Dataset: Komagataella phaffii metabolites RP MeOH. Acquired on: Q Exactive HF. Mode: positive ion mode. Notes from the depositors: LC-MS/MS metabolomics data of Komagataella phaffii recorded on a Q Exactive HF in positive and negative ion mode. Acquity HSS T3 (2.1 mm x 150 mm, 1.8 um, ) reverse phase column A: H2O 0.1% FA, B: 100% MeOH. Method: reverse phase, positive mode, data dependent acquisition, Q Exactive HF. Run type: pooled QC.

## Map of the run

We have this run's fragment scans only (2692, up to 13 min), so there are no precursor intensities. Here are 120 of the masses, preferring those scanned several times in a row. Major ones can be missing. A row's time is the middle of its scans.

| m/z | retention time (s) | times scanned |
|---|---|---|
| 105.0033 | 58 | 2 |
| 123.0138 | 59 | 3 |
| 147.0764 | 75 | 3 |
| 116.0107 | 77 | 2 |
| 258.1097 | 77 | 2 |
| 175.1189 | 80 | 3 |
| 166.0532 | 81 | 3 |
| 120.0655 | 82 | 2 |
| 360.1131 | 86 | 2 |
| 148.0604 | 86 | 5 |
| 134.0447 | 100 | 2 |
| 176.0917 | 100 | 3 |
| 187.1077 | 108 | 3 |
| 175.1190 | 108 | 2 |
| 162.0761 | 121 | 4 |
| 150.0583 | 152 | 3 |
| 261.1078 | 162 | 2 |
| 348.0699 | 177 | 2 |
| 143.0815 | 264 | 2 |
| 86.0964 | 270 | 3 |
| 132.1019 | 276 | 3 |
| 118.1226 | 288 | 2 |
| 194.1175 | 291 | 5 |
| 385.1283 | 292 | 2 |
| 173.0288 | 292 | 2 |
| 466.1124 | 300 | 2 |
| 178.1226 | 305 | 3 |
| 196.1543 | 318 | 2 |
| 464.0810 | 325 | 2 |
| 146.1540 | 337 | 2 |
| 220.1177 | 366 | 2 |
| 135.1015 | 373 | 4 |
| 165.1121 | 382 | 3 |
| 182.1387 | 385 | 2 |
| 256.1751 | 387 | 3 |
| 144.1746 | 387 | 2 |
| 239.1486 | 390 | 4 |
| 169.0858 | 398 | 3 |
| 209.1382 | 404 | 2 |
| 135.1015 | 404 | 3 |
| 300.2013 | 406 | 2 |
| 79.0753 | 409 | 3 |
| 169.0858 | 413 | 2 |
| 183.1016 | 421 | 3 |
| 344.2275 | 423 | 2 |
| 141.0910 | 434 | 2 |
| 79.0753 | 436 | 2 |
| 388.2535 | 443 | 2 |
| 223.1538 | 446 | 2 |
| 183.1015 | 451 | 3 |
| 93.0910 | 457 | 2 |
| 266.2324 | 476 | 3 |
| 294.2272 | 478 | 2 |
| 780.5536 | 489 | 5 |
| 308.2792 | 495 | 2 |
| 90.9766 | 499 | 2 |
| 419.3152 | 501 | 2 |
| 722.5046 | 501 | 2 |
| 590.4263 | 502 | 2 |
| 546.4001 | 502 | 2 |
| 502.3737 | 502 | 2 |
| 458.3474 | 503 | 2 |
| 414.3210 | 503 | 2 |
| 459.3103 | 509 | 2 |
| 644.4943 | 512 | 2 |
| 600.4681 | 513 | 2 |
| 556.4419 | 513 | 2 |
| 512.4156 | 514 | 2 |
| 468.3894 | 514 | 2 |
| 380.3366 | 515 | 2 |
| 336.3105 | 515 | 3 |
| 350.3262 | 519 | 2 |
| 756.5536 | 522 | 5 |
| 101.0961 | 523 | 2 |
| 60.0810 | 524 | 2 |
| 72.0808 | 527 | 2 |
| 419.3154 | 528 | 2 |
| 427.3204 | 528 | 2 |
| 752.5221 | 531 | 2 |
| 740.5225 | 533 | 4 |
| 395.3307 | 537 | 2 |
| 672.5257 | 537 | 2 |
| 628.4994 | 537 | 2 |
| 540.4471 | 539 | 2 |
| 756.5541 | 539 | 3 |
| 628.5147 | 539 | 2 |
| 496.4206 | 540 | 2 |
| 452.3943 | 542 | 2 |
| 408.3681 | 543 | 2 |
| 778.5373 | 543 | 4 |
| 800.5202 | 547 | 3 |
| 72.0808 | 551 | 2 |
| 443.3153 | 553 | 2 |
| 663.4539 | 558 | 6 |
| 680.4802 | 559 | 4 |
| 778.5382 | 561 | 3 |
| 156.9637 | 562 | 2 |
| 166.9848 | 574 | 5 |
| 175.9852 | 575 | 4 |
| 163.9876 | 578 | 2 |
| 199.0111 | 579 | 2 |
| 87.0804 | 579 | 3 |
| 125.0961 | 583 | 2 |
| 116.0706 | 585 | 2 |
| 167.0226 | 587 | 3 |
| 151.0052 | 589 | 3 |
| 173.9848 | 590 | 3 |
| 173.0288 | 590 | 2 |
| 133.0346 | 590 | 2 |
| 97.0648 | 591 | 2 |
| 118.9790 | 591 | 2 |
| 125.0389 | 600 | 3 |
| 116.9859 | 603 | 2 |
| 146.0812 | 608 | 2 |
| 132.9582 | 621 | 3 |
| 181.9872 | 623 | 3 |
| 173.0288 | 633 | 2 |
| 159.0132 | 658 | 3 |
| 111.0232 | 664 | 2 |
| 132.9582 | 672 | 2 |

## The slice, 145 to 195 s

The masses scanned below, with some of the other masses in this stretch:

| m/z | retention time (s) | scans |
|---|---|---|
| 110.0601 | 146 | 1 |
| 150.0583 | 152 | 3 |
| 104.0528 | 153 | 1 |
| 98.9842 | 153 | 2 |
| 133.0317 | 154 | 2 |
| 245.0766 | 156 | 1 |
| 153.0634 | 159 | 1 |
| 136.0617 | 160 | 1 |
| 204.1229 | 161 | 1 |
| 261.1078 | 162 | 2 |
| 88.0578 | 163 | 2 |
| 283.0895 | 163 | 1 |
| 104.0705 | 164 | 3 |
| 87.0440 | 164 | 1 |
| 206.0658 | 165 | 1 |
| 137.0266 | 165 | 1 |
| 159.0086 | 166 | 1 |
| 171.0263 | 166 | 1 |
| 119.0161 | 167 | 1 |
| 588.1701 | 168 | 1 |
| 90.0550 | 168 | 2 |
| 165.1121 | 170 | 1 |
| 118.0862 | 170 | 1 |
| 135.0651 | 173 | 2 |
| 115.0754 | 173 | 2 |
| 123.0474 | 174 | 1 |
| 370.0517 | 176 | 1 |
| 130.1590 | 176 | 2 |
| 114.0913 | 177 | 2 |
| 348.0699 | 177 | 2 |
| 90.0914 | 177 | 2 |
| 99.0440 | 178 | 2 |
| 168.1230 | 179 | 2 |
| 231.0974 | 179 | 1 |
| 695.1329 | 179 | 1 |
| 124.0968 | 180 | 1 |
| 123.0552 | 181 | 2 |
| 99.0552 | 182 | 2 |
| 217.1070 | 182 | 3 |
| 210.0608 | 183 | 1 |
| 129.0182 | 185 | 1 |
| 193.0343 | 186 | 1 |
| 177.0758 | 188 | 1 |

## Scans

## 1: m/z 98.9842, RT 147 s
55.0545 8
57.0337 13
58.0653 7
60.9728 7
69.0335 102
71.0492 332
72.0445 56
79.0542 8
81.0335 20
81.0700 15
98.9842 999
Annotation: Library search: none. Formula: undetermined.

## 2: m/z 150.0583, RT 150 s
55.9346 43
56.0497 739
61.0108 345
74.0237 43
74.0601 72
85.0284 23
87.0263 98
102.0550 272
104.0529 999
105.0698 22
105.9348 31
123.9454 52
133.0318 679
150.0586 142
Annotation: Neutral formula C5H11NO2S ([M+H]+); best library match Methionine, SMILES CSCCC(N)C(=O)O. A positional isomer or stereoisomer could give the same spectrum.
Peaks: 150.0586 = precursor; 133.0318 = C5H9O2S+ (NH3 lost); 104.0529 = C4H10NS+ (CH2O2 lost); 102.0550 = C4H8NO2+ (CH4S lost); 87.0263 = C4H7S+ (CH5NO2 lost); 85.0284 = C4H5O2+; 74.0601 = C3H8NO+ (C2H4OS lost); 74.0237 = C2H4NO2+ (C3H8S lost); 61.0108 = C2H5S+ (C3H7NO2 lost); 56.0497 = C3H6N+ (C2H6O2S lost)

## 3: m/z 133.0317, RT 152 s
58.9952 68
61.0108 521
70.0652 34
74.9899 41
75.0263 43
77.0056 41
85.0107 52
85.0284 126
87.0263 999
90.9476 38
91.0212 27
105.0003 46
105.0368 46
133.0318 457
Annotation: Elutes with scan 2, and the two masses fit one molecule, C5H11NO2S, as [M+H]+ there and [M+H-NH3]+ here. So this ion is probably C5H9O2S+.
Peaks: 133.0318 = precursor; 105.0368 = C4H9OS+ (CO lost); 105.0003 = C3H5O2S+ (C2H4 lost); 87.0263 = C4H7S+ (CH2O2 lost); 85.0284 = C4H5O2+ (CH4S lost); 85.0107 = C4H5S+ (CH4O2 lost); 77.0056 = C2H5OS+ (C3H4O lost); 75.0263 = C3H7S+ (C2H2O2 lost); 74.9899 = C2H3OS+ (C3H6O lost); 61.0108 = C2H5S+ (C3H4O2 lost); 58.9952 = C2H3S+ (C3H6O2 lost)
Possible structures for C5H8O2S [M+H]+ (probability): 42% 3-methylsulfanyloxolan-2-one, CSC1CCOC1=O; 58% none of these

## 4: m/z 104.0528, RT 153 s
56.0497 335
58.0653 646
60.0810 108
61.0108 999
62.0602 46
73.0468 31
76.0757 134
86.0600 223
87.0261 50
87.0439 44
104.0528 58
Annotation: Ion formula C4H10NS+; adduct and structure open. Possibly formed in the source. (p = 1.00).
Peaks: 104.0528 = precursor; 87.0261 = C4H7S+ (NH3 lost); 61.0108 = C2H5S+ (C2H5N lost); 60.0810 = C3H10N+ (CS lost); 58.0653 = C3H8N+ (CH2S lost); 56.0497 = C3H6N+ (CH4S lost)

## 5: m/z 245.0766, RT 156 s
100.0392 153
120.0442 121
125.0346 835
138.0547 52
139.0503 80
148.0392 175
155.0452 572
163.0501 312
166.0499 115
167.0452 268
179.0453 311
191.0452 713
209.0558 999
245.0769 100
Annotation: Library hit: Pseudouridine; C9H12N2O6; [M+H]+; Oc1nc(O)ncc1C1OC(CO)C(O)C1O.
Peaks: 245.0769 = precursor; 209.0558 = C9H9N2O4+ (2 H2O lost); 191.0452 = C9H7N2O3+ (3 H2O lost); 179.0453 = C8H7N2O3+; 167.0452 = C7H7N2O3+ (C2H6O3 lost); 166.0499 = C8H8NO3+ (CH5NO3 lost); 163.0501 = C8H7N2O2+; 155.0452 = C6H7N2O3+ (C3H6O3 lost); 148.0392 = C8H6NO2+; 139.0503 = C6H7N2O2+; 138.0547 = C7H8NO2+; 125.0346 = C5H5N2O2+; 120.0442 = C7H6NO+; 100.0392 = C4H6NO2+

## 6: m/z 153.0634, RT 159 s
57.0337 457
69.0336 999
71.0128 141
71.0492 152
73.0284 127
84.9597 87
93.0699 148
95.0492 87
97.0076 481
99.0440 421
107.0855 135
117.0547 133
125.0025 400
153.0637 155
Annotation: Ion formula C5H10N2NaO2+; adduct and structure open. This ion alone may not settle the call. (p = 0.91).
Peaks: 153.0637 = precursor; 99.0440 = C5H7O2+ (H3N2Na lost); 73.0284 = C3H5O2+ (C2H5N2Na lost); 71.0492 = C4H7O+ (CH3N2NaO lost); 71.0128 = C3H3O2+ (C2H7N2Na lost); 69.0336 = C4H5O+ (CH5N2NaO lost); 57.0337 = C3H5O+ (C2H5N2NaO lost)

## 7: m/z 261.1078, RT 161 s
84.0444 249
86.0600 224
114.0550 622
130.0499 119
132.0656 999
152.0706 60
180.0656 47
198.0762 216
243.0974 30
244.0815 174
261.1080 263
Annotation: Likely formula C10H16N2O6 ([M+H]+, ion C10H17N2O6+). (p = 0.99).
Peaks: 261.1080 = precursor; 244.0815 = C10H14NO6+ (NH3 lost); 198.0762 = C9H12NO4+ (CH5NO2 lost); 180.0656 = C9H10NO3+; 152.0706 = C8H10NO2+; 132.0656 = C5H10NO3+; 130.0499 = C5H8NO3+; 114.0550 = C5H8NO2+; 86.0600 = C4H8NO+; 84.0444 = C4H6NO+
Possible structures for C10H16N2O6 [M+H]+ (probability): 9% NC(CCC(=O)NCC(=O)CCC(=O)O)C(=O)O (in silico); 6% NC(CCC(=O)NC(CCC=O)C(=O)O)C(=O)O; 3% NC(CCC(=O)NC(C=O)CCC(=O)O)C(=O)O (in silico); 82% none of these

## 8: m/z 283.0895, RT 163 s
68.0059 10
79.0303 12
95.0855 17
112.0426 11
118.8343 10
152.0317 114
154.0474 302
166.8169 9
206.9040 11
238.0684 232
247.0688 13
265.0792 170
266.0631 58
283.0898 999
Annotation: Comes out with scan 7, and together they fit one molecule, C10H16N2O6, as [M+H]+ there and [M+Na]+ here. So this ion is probably C10H16N2NaO6+.
Peaks: 283.0898 = precursor; 266.0631 = C10H13NNaO6+ (NH3 lost); 265.0792 = C10H14N2NaO5+ (H2O lost); 238.0684 = C9H13NNaO5+ (CH3NO lost); 154.0474 = C5H9NNaO3+; 152.0317 = C5H7NNaO3+; 95.0855 = C7H11+
Possible structures for C10H16N2O6 [M+Na]+ (probability): 21% NC(CCC(=O)NC(CCC=O)C(=O)O)C(=O)O; 14% gamma-Glutamylhydroxyproline, NC(CCC(=O)N1CC(O)CC1C(=O)O)C(=O)O; 3% NC(CCC(=O)O)C(=O)N1CC(O)CC1C(=O)O; 62% none of these

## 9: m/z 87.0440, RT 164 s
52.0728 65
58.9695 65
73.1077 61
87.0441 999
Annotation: Likely formula C4H6O2 ([M+H]+, ion C4H7O2+).

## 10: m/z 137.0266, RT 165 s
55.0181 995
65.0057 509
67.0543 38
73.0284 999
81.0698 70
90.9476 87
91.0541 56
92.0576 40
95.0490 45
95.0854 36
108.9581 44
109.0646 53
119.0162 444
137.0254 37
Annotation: [M+H]+ of C4H8O3S, probably 3-methylsulfinylpropanoic acid, C[S+]([O-])CCC(=O)O. (p = 0.72).
Peaks: 137.0254 = precursor; 119.0162 = C4H7O2S+ (H2O lost); 73.0284 = C3H5O2+ (CH4OS lost); 65.0057 = CH5OS+ (C3H4O2 lost); 55.0181 = C3H3O+
Possible structures for C4H8O3S [M+H]+ (probability): 72% 3-methylsulfinylpropanoic acid, C[S+]([O-])CCC(=O)O; 28% none of these

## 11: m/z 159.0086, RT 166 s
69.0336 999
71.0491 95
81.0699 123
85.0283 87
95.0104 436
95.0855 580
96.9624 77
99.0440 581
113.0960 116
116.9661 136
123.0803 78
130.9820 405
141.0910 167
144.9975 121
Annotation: Elutes with scan 10, and the two masses fit one molecule, C4H8O3S, as [M+H]+ there and [M+Na]+ here. That would make the ion C4H8NaO3S+.

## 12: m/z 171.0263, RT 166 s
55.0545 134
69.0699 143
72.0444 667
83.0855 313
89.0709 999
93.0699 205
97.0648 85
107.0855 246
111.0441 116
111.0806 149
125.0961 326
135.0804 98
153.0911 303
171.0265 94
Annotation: Best ion formula, uncertain: C5H8NaO5+. Much of the strong signal is not assigned to this ion.

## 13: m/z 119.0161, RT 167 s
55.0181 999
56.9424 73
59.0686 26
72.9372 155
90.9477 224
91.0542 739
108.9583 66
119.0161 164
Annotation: Appears at about the same time as scan 10, and the two masses fit one molecule, C4H8O3S, as [M+H]+ there and [M+H-H2O]+ here. So this ion is probably C4H7O2S+.

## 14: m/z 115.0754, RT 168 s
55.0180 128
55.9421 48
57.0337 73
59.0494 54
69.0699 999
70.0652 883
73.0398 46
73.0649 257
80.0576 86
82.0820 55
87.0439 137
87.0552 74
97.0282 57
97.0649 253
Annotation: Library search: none. Formula: undetermined. Neutral losses: H2O to 97.0649, C2H4 to 87.0439, C2H2O to 73.0649, CH2O2 to 69.0699. Fragments with one fitting formula: 97.0649 C6H9O+, 87.0552 C3H7N2O+, 87.0439 C4H7O2+, 73.0649 C4H9O+, 70.0652 C4H8N+, 69.0699 C5H9+, 59.0494 C3H7O+, 57.0337 C3H5O+, 55.0180 C3H3O+. Possible markers: 70.0652 (proline immonium).

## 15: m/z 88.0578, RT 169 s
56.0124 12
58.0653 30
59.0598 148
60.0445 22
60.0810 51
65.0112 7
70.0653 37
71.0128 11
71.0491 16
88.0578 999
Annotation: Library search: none. Formula: undetermined.

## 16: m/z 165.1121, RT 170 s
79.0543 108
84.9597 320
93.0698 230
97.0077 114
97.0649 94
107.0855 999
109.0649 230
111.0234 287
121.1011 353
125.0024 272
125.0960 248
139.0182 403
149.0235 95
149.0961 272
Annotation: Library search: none. Formula: undetermined.

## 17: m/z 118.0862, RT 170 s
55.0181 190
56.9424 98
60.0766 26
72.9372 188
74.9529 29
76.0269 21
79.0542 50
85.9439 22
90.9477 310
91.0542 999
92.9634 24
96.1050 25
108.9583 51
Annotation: Best ion formula, uncertain: C5H12NO2+. Much of the strong signal is not assigned to this ion.

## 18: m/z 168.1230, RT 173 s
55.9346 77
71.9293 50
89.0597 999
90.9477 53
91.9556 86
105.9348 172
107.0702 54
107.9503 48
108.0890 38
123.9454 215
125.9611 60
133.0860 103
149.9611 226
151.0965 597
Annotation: Likely formula C6H14O4 ([M+NH4]+, ion C6H18NO4+). (p = 1.00).
Peaks: 151.0965 = C6H15O4+ (NH3 lost); 133.0860 = C6H13O3+ (H2O + NH3 lost); 107.0702 = C4H11O3+ (C2H7NO lost); 89.0597 = C4H9O2+
Possible structures for C6H14O4 [M+NH4]+ (probability): 50% Triethylene glycol, OCCOCCOCCO; 50% none of these

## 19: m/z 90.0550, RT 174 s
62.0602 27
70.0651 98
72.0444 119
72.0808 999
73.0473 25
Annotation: Ion formula C3H8NO2+; adduct and structure open.

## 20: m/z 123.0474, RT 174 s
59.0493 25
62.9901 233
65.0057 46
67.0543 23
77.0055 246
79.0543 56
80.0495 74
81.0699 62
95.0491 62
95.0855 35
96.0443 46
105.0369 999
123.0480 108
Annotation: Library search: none. Candidate ion formulas, none certain: C4H11O2S+, score 0.84. Top candidate: [M+H]+ of C4H10O2S. Under C4H11O2S+: assigned product ions: 105.0369 C4H9OS+, 77.0055 C2H5OS+, 65.0057 CH5OS+, 62.9901 CH3OS+. Neutral losses: H2O to 105.0369, C2H6O to 77.0055.

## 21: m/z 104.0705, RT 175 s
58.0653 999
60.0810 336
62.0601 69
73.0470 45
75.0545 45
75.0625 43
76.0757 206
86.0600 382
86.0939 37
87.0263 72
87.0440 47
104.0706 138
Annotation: Likely formula C4H9NO2 ([M+H]+, ion C4H10NO2+). (p = 0.74).
Peaks: 104.0706 = precursor; 87.0440 = C4H7O2+ (NH3 lost); 86.0600 = C4H8NO+ (H2O lost); 76.0757 = C3H10NO+ (CO lost); 62.0601 = C2H8NO+ (C2H2O lost); 60.0810 = C3H10N+ (CO2 lost); 58.0653 = C3H8N+ (CH2O2 lost)

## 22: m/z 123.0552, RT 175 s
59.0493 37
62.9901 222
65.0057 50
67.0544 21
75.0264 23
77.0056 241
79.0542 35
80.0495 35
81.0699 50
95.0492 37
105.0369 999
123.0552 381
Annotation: Ion formula C6H7N2O+; adduct and structure open. A better scan would help confirm this. Much of the strong signal is not assigned to this ion.

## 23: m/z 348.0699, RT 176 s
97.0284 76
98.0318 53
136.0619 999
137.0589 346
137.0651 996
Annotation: [M+H]+ of C10H14N5O7P; probably adenosine 5'-monophosphate, Nc1ncnc2c1ncn2C1OC(COP(=O)(O)O)C(O)C1O or a near isomer. (p = 0.85).
Peaks: 136.0619 = C5H6N5+; 97.0284 = C5H5O2+
Possible structures for C10H14N5O7P [M+H]+ (probability): 27% adenosine 5'-monophosphate, Nc1ncnc2c1ncn2C1OC(COP(=O)(O)O)C(O)C1O; 8% 2'-Adenylic acid, Nc1ncnc2c1ncn2C1OC(CO)C(O)C1OP(=O)(O)O; 4% 3'-AMP, Nc1ncnc2c1ncn2C1OC(CO)C(OP(=O)(O)O)C1O; 3% Alpha-adenosine monophosphate, Nc1ncnc2ncn(C3OC(COP(=O)(O)O)C(O)C3O)c12; 3% 7-(5-O-phosphono-ribofuranosyl)-7H-purin-2-amine, N=c1nc2ncn(C3OC(COP(=O)(O)O)C(O)C3O)c2c[nH]1; 55% none of these

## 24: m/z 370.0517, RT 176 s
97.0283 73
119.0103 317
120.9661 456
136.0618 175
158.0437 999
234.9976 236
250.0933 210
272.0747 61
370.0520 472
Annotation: Elutes with scan 23, and together they fit one molecule, C10H14N5O7P, as [M+H]+ there and [M+Na]+ here. [M+Na]+, C10H14N5O7P, Nc1ncnc2c1ncn2C1OC(COP(=O)(O)O)C(O)C1O, adenosine 5'-monophosphate [level 2].
Peaks: 370.0520 = precursor; 158.0437 = C5H5N5Na+; 136.0618 = C5H6N5+ protonated adenine; 119.0103 = C5H4NaO2+; 97.0283 = C5H5O2+

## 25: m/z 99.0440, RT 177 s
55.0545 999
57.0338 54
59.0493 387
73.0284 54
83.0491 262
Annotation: Ion formula C5H7O2+; adduct and structure open. (p = 0.99).
Peaks: 73.0284 = C3H5O2+ (C2H2 lost); 57.0338 = C3H5O+ (C2H2O lost); 55.0545 = C4H7+ (CO2 lost)

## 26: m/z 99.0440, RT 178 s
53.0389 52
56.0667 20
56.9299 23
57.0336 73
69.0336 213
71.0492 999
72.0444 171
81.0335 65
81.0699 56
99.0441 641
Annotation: Ion formula C5H7O2+; adduct and structure open. (p = 1.00).
Peaks: 99.0441 = precursor; 81.0335 = C5H5O+ (H2O lost); 71.0492 = C4H7O+ (CO lost); 69.0336 = C4H5O+ (CH2O lost); 57.0336 = C3H5O+ (C2H2O lost); 53.0389 = C4H5+ (CH2O2 lost)

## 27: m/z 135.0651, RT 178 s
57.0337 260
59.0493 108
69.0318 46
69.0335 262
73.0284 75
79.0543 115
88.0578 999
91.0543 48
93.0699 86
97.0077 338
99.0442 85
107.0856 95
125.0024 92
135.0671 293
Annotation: Likely formula C5H10O4 ([M+H]+, ion C5H11O4+).

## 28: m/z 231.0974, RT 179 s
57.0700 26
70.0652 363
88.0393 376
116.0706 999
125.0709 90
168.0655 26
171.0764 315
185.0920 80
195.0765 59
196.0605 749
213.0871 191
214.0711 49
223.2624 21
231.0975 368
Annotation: [M+H]+ of C9H14N2O5; probably Aspartyl-proline, NC(CC(=O)O)C(=O)N1CCCC1C(=O)O or a near isomer. (p = 0.71).
Peaks: 231.0975 = precursor; 214.0711 = C9H12NO5+ (NH3 lost); 213.0871 = C9H13N2O4+ (H2O lost); 196.0605 = C9H10NO4+ (H2O + NH3 lost); 195.0765 = C9H11N2O3+ (2 H2O lost); 185.0920 = C8H13N2O3+ (CH2O2 lost); 171.0764 = C7H11N2O3+ (C2H4O2 lost); 125.0709 = C6H9N2O+; 116.0706 = C5H10NO2+; 88.0393 = C3H6NO2+; 70.0652 = C4H8N+

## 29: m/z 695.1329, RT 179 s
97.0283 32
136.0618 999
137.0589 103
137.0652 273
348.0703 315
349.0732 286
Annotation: Elutes with scan 23, and together they fit one molecule, C10H14N5O7P, as [M+H]+ there and [2M+H]+ here. So this ion is probably C20H29N10O14P2+.
Peaks: 136.0618 = C5H6N5+

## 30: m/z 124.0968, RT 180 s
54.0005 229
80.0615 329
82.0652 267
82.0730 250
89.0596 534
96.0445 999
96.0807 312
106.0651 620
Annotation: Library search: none. Formula: undetermined. Neutral losses: H2O + NH3 to 89.0596.

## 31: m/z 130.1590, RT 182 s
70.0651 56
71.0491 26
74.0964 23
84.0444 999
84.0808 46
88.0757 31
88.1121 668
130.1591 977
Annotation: Ion formula C8H20N+; adduct and structure open.

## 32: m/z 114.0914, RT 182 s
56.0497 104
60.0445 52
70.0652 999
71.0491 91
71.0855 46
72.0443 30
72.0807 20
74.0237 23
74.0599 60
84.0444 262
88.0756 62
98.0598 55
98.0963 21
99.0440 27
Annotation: Ion formula C6H12NO+; adduct and structure open. (p = 1.00).
Peaks: 98.0598 = C5H8NO+ (CH4 lost); 88.0756 = C4H10NO+ (C2H2 lost); 84.0444 = C4H6NO+ (C2H6 lost); 74.0599 = C3H8NO+ (C3H4 lost); 71.0855 = C5H11+ (HNCO lost); 71.0491 = C4H7O+ (C2H5N lost); 70.0652 = C4H8N+ (C2H4O lost); 60.0445 = C2H6NO+ (C4H6 lost); 56.0497 = C3H6N+ (C3H6O lost)

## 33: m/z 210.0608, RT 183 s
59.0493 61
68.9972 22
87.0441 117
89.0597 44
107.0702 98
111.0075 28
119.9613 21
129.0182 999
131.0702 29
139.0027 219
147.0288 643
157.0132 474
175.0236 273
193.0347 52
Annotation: [M+NH4]+, C6H8O7, C(C(=O)O)C(O)(CC(=O)O)C(=O)O, Citric acid [level 2] Regioisomers cannot be ruled out by MS2.
Peaks: 193.0347 = C6H9O7+ (NH3 lost); 175.0236 = C6H7O6+ (H2O + NH3 lost); 157.0132 = C6H5O5+ (2 H2O + NH3 lost); 147.0288 = C5H7O5+ (CH5NO2 lost); 129.0182 = C5H5O4+; 111.0075 = C5H3O3+; 68.9972 = C3HO2+

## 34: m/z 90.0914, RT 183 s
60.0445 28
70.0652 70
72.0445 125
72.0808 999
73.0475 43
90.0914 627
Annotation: [M+H]+ of C4H11NO; a weak lead is Dimethylethanolamine, CN(C)CCO or something close to it. (p = 0.52).
Peaks: 90.0914 = precursor; 72.0808 = C4H10N+ (H2O lost)
Possible structures for C4H11NO [M+H]+ (probability): 45% Dimethylethanolamine, CN(C)CCO; 55% none of these

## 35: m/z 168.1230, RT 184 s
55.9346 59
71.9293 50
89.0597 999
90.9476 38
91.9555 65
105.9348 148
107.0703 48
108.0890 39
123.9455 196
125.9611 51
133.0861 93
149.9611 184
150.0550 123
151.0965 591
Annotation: Likely formula C6H14O4 ([M+NH4]+, ion C6H18NO4+). (p = 1.00).
Peaks: 151.0965 = C6H15O4+ (NH3 lost); 133.0861 = C6H13O3+ (H2O + NH3 lost); 107.0703 = C4H11O3+ (C2H7NO lost); 89.0597 = C4H9O2+
Possible structures for C6H14O4 [M+NH4]+ (probability): 50% Triethylene glycol, OCCOCCOCCO; 50% none of these

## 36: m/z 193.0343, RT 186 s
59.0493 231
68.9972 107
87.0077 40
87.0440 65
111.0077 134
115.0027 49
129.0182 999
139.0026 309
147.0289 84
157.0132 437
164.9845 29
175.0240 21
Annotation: Appears at about the same time as scan 33, and together they fit one molecule, C6H8O7, as [M+NH4]+ there and [M+H]+ here. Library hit: Citric acid; C6H8O7; [M+H]+; O=C(O)CC(O)(CC(=O)O)C(=O)O.
Peaks: 157.0132 = C6H5O5+ (2 H2O lost); 147.0289 = C5H7O5+ (CH2O2 lost); 129.0182 = C5H5O4+ (CH2O2 + H2O lost); 115.0027 = C4H3O4+ (C2H6O3 lost); 111.0077 = C5H3O3+; 68.9972 = C3HO2+

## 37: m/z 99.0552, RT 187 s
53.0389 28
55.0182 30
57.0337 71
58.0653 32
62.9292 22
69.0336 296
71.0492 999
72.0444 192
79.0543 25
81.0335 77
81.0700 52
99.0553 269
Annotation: Likely formula C4H6N2O ([M+H]+, ion C4H7N2O+).

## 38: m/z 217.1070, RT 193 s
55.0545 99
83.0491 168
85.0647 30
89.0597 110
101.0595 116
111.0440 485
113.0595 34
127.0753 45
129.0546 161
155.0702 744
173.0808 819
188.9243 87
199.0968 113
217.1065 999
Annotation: Ion formula C10H17O5+; adduct and structure open. (p = 0.99).
Peaks: 217.1065 = precursor; 199.0968 = C10H15O4+ (H2O lost); 173.0808 = C8H13O4+ (C2H4O lost); 155.0702 = C8H11O3+ (C2H6O2 lost); 129.0546 = C6H9O3+ (C4H8O2 lost); 127.0753 = C7H11O2+ (C3H6O3 lost); 113.0595 = C6H9O2+; 111.0440 = C6H7O2+; 101.0595 = C5H9O2+; 89.0597 = C4H9O2+; 83.0491 = C5H7O+; 55.0545 = C4H7+

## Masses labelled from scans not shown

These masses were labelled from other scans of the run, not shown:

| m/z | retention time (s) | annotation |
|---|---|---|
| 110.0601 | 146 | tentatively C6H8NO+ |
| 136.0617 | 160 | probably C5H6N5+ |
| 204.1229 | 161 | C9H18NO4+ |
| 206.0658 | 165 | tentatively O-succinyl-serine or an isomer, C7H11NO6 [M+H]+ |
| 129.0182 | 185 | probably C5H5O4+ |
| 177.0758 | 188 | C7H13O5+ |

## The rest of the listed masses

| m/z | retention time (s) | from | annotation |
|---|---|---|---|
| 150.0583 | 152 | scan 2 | putatively Methionine, C5H11NO2S [M+H]+ |
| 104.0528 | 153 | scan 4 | C4H10NS+ |
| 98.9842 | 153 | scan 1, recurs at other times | no label (perhaps background, or a peak's tail) |
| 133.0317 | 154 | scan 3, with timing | probably [M+H-NH3]+ of the molecule that gives 150.0583 (putatively Methionine) |
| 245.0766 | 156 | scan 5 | putatively Pseudouridine, C9H12N2O6 [M+H]+ |
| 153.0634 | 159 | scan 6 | probably C5H10N2NaO2+ |
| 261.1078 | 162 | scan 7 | probably C10H16N2O6 [M+H]+ |
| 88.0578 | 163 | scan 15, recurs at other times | no label (perhaps background, or a peak's tail) |
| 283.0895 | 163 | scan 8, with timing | probably [M+Na]+ of the molecule that gives 261.1078 (C10H16N2O6) |
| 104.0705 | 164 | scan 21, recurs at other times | probably C4H9NO2 [M+H]+ (perhaps background, or a peak's tail) |
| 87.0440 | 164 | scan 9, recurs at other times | probably C4H6O2 [M+H]+ (perhaps background, or a peak's tail) |
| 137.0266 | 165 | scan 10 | likely 3-methylsulfinylpropanoic acid, C4H8O3S [M+H]+ |
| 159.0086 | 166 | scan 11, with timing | probably [M+Na]+ of the molecule that gives 137.0266 (likely 3-methylsulfinylpropanoic acid) |
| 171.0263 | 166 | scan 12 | tentatively C5H8NaO5+ (the spectrum may be mixed) |
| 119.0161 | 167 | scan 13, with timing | probably [M+H-H2O]+ of the molecule that gives 137.0266 (likely 3-methylsulfinylpropanoic acid) |
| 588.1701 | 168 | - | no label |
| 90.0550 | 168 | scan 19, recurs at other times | probably C3H8NO2+ (perhaps background, or a peak's tail) |
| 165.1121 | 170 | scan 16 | no label |
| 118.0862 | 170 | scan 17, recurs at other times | tentatively C5H12NO2+ (the spectrum may be mixed) (perhaps background, or a peak's tail) |
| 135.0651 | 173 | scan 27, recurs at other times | probably C5H10O4 [M+H]+ (perhaps background, or a peak's tail) |
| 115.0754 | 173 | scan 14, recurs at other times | no label (perhaps background, or a peak's tail) |
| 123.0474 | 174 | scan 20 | no label |
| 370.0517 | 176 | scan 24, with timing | probably [M+Na]+ of the molecule that gives 348.0699 (likely adenosine 5'-monophosphate or an isomer) |
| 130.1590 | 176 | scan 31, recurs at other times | probably C8H20N+ (perhaps background, or a peak's tail) |
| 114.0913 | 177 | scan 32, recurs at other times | C6H12NO+ (perhaps background, or a peak's tail) |
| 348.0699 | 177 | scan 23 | likely adenosine 5'-monophosphate or an isomer, C10H14N5O7P [M+H]+ |
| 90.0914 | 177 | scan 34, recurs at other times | tentatively Dimethylethanolamine or an isomer, C4H11NO [M+H]+ (perhaps background, or a peak's tail) |
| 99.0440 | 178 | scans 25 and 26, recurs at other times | C5H7O2+ (perhaps background, or a peak's tail) |
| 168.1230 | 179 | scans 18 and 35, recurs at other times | probably C6H14O4 [M+NH4]+ (perhaps background, or a peak's tail) |
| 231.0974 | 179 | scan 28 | likely Aspartyl-proline or an isomer, C9H14N2O5 [M+H]+ |
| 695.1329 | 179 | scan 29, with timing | probably [2M+H]+ of the molecule that gives 348.0699 (likely adenosine 5'-monophosphate or an isomer) |
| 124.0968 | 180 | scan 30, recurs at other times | no label (perhaps background, or a peak's tail) |
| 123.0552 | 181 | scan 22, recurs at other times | probably C6H7N2O+ (the spectrum may be mixed) (perhaps background, or a peak's tail) |
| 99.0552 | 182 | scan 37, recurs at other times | probably C4H6N2O [M+H]+ (perhaps background, or a peak's tail) |
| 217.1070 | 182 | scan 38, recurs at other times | C10H17O5+ (perhaps background, or a peak's tail) |
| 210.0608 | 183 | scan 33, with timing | probably [M+NH4]+ of the molecule that gives 193.0343 (putatively Citric acid) |
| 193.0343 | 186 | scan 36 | putatively Citric acid, C6H8O7 [M+H]+ |

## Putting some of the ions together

- At 152 s, 2 masses probably come from one molecule, putatively Methionine (C5H11NO2S): 150.0583 [M+H]+ and 133.0317 [M+H-NH3]+.
- At 162 s, 2 masses probably come from one molecule, C10H16N2O6: 261.1078 [M+H]+ and 283.0895 [M+Na]+.
- At 165 s, 3 masses probably come from one molecule, likely 3-methylsulfinylpropanoic acid (C4H8O3S): 137.0266 [M+H]+, 159.0086 [M+Na]+ and 119.0161 [M+H-H2O]+.
- At 177 s, 3 masses probably come from one molecule, likely adenosine 5'-monophosphate or an isomer (C10H14N5O7P): 348.0699 [M+H]+, 370.0517 [M+Na]+ and 695.1329 [2M+H]+.
- At 186 s, 2 masses probably come from one molecule, putatively Citric acid (C6H8O7): 193.0343 [M+H]+ and 210.0608 [M+NH4]+.